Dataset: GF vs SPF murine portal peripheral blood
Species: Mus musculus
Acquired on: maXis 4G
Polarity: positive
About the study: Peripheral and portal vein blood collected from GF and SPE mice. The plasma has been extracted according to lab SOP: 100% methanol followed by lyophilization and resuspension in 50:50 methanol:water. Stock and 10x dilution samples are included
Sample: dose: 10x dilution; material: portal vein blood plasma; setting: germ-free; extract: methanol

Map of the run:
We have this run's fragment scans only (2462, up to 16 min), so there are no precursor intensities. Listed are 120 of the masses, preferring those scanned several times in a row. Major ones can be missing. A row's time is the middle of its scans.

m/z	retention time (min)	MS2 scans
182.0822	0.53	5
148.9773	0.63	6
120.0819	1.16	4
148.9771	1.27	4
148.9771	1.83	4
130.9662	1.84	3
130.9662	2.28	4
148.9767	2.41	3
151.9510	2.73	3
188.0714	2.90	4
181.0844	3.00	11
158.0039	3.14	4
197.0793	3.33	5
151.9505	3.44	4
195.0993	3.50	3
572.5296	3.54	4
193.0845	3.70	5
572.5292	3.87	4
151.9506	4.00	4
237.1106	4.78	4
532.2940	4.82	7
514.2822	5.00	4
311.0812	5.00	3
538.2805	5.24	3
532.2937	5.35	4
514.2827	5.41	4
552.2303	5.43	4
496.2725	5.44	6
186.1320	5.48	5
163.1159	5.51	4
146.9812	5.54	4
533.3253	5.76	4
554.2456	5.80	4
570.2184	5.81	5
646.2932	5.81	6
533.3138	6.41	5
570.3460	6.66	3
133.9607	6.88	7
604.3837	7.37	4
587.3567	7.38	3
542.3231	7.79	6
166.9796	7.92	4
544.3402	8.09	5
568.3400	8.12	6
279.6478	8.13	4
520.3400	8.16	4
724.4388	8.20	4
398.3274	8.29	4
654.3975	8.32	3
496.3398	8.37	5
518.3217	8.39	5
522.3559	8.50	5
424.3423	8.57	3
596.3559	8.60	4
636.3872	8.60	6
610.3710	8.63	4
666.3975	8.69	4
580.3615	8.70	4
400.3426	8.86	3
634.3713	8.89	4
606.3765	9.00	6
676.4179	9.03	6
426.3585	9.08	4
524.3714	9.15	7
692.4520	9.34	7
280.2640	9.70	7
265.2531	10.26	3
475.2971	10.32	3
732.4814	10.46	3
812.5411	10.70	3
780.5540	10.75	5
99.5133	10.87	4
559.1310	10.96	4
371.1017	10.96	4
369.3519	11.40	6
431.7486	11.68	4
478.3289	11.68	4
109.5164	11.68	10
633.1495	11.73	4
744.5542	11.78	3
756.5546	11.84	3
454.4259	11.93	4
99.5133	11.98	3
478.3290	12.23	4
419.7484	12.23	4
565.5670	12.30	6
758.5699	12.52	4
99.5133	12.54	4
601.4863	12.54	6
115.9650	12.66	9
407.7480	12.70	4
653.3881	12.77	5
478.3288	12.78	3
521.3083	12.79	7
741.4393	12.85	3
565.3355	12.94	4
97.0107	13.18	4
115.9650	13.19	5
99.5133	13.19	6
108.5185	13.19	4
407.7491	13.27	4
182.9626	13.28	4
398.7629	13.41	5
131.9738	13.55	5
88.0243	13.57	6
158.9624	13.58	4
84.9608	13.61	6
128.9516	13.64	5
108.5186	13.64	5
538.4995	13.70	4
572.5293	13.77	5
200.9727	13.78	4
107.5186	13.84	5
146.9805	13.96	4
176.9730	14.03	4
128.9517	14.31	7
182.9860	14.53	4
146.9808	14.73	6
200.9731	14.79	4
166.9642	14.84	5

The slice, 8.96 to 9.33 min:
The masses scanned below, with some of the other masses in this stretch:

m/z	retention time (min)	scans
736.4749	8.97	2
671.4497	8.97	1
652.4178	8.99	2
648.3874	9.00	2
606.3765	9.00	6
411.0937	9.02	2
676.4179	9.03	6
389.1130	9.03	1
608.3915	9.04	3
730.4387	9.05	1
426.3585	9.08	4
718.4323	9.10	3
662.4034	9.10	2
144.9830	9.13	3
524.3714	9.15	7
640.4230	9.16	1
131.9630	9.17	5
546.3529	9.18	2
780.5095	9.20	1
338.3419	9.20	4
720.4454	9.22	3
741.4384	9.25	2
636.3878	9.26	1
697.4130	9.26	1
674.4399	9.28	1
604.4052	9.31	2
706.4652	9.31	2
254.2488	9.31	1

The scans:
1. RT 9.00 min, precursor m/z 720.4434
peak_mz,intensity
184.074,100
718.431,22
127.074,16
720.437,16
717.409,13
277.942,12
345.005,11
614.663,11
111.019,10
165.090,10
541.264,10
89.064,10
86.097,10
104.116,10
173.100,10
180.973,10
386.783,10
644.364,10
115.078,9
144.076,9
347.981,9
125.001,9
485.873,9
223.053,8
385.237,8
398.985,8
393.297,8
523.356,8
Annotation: Ion formula probably C36H67NO11P+.

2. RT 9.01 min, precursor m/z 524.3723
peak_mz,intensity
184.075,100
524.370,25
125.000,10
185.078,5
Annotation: Ion formula C26H55NO7P+; adduct and structure open. A better scan would help confirm this. Confidence 0.98.
Peaks: 125.000 C2H6O4P+; 184.075 C5H15NO4P+; 524.370 precursor

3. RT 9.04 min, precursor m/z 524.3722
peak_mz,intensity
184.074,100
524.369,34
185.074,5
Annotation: Ion formula C26H55NO7P+; adduct and structure open. Confidence 1.00. Class: Glycerophospholipids.
Peaks: 184.074 C5H15NO4P+; 524.369 precursor

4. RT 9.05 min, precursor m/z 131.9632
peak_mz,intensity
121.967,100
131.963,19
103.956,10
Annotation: Likely inorganic or metal-containing ion. Confidence 0.80.

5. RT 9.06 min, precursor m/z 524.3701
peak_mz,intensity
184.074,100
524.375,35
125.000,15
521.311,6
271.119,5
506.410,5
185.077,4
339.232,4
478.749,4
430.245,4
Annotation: Ion formula C26H55NO7P+; adduct and structure open. Confidence 1.00. Class: Glycerophospholipids.
Peaks: 125.000 C2H6O4P+; 184.074 C5H15NO4P+; 339.232 C16H36O5P+ (C10H19NO2 lost); 524.375 precursor

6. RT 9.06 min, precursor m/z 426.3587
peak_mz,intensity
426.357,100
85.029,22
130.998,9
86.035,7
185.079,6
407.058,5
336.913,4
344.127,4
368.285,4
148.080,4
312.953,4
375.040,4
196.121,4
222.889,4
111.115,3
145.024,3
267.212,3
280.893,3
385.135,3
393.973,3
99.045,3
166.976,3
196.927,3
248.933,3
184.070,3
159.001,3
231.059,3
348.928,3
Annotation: Ion formula probably C25H48NO4+.

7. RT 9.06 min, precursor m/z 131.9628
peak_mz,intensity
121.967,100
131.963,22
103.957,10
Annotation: Likely inorganic or metal-containing ion. Confidence 0.80.

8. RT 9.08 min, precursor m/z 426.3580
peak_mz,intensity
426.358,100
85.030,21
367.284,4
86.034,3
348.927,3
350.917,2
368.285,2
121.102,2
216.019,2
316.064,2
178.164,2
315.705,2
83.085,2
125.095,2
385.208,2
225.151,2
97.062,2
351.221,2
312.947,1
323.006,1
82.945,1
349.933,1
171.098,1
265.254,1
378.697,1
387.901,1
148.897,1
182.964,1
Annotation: Ion formula C25H48NO4+; adduct and structure open. Confidence 0.93. Class: Fatty Acyls.
Peaks: 83.085 C6H11+; 85.030 C4H5O2+; 121.102 C9H13+; 225.151 C13H21O3+; 265.254 C18H33O+ (C7H15NO3 lost); 367.284 C22H39O4+ (C3H9N lost); 426.358 precursor

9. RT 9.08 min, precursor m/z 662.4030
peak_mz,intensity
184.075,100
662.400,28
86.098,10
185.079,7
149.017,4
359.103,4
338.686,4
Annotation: Ion formula probably C33H61NO10P+.
Peaks: 86.098 C5H12N+; 184.075 C5H15NO4P+; 662.400 precursor

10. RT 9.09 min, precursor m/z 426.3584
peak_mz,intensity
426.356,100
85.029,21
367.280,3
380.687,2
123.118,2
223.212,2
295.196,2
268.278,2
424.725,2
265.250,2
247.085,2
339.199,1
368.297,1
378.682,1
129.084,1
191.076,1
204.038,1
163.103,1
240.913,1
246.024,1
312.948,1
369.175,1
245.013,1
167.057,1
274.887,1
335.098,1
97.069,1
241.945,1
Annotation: No annotation.

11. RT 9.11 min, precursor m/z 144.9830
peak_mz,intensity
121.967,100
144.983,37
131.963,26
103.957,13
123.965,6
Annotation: Ion formula probably C5H2N2NaS+. The call may need more than this one scan. Much of the strong signal is not assigned to this ion.

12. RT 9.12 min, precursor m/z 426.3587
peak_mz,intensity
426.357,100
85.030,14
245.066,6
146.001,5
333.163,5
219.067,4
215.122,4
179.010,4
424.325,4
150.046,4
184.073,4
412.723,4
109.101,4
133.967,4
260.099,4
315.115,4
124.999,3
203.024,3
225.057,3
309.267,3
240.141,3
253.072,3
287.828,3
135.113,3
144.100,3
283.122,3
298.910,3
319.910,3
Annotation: Ion formula C25H48NO4+; adduct and structure open. A better scan would help confirm this.

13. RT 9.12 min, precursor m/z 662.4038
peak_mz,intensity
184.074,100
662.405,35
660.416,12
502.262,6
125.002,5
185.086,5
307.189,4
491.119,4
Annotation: Ion formula probably C33H61NO10P+. Confidence 0.74. Class: Glycerophospholipids.
Peaks: 184.074 C5H15NO4P+; 502.262 C24H41NO8P+ (C9H20O2 lost); 662.405 precursor

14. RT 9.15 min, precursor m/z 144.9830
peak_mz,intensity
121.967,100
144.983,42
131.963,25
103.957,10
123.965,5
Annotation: Ion formula probably C5H2N2NaS+. The call may need more than this one scan. Much of the strong signal is not assigned to this ion.

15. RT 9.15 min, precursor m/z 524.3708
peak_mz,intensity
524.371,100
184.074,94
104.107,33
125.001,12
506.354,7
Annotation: LPC 18:0, C26H54NO7P, [M+H]+; lysophosphatidylcholine by its class-specific fragments.
Peaks: 104.107 C5H14NO+; 125.001 C2H6O4P+; 184.074 C5H15NO4P+; 524.371 precursor

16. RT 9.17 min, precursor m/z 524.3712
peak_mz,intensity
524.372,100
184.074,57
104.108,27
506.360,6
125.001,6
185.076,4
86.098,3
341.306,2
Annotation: Fragments are those of a lysophosphatidylcholine. Mass fits LPC 18:0, C26H54NO7P, as [M+H]+.
Peaks: 86.098 C5H12N+; 104.108 C5H14NO+; 125.001 C2H6O4P+; 184.074 C5H15NO4P+; 341.306 C21H41O3+ (C5H14NO4P lost); 506.360 C26H53NO6P+ (H2O lost); 524.372 precursor

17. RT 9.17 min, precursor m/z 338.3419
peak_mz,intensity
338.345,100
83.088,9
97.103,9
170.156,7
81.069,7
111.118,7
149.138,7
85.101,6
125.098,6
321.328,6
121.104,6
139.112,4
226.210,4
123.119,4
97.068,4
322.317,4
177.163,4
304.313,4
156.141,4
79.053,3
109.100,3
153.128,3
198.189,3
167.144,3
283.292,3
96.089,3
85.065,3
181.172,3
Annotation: Ion formula probably C22H44NO+.

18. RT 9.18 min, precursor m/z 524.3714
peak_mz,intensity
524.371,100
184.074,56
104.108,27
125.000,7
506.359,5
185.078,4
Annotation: Lipid: LPC 18:0 (C26H54NO7P, [M+H]+).
Peaks: 104.108 C5H14NO+; 125.000 C2H6O4P+; 184.074 C5H15NO4P+; 524.371 precursor

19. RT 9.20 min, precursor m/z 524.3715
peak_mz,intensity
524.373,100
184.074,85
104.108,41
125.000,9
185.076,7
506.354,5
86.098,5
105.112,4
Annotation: Fragments are those of a lysophosphatidylcholine. Mass fits LPC 18:0, C26H54NO7P, as [M+H]+.
Peaks: 104.108 C5H14NO+; 125.000 C2H6O4P+; 184.074 C5H15NO4P+; 524.373 precursor

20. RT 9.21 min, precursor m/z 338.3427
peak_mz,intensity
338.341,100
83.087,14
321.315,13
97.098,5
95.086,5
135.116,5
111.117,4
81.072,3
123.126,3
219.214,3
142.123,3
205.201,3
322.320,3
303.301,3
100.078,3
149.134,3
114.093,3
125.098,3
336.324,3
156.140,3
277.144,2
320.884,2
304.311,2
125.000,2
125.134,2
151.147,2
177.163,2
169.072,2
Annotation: Probably FA 22:1 amide, C22H43NO, as [M+H]+.

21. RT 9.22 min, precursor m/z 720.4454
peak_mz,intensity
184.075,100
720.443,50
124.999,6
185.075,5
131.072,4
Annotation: Probably PC 28:3;O3, C36H66NO11P, as [M+H]+. Confidence 0.71.
Peaks: 124.999 C2H6O4P+; 131.072 C6H11O3+; 184.075 C5H15NO4P+; 720.443 precursor

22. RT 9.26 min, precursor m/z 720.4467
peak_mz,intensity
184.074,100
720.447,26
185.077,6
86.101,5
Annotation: Probably PC 28:3;O3, C36H66NO11P, as [M+H]+. Confidence 0.75.
Peaks: 184.074 C5H15NO4P+; 720.447 precursor

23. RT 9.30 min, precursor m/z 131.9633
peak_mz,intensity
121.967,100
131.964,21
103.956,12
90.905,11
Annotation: Likely inorganic or metal-containing ion. Confidence 0.80.

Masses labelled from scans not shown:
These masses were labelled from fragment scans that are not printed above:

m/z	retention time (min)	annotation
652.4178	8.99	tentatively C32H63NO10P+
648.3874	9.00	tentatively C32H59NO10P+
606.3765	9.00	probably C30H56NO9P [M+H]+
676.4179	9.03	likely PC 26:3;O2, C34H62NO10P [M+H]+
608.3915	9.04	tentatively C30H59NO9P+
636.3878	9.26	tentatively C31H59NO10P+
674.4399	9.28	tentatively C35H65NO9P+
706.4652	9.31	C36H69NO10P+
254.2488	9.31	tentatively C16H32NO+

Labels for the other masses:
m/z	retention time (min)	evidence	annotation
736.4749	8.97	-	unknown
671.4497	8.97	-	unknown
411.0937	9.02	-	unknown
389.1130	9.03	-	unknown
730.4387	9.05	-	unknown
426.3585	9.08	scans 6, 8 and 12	tentatively C25H48NO4+
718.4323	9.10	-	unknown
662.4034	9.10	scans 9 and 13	tentatively C33H61NO10P+
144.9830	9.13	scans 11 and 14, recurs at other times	tentatively C5H2N2NaS+ (the spectrum may be mixed) (perhaps background, or a peak's tail)
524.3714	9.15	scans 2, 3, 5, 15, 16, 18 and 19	LPC 18:0, C26H54NO7P [M+H]+
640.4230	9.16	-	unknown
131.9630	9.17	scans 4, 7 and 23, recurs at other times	probably an inorganic or metal-containing ion (perhaps background, or a peak's tail)
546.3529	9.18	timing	probably [M+Na]+ of the molecule that gives 524.3714 (LPC 18:0)
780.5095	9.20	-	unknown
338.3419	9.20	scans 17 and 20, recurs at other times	likely FA 22:1 amide, C22H43NO [M+H]+, usually a lab contaminant (perhaps background, or a peak's tail)
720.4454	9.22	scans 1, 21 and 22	likely PC 28:3;O3, C36H66NO11P [M+H]+
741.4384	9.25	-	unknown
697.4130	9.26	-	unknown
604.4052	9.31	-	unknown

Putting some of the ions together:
- At 9.15 min, 2 masses probably come from one molecule, LPC 18:0 (C26H54NO7P): 524.3714 [M+H]+ and 546.3529 [M+Na]+.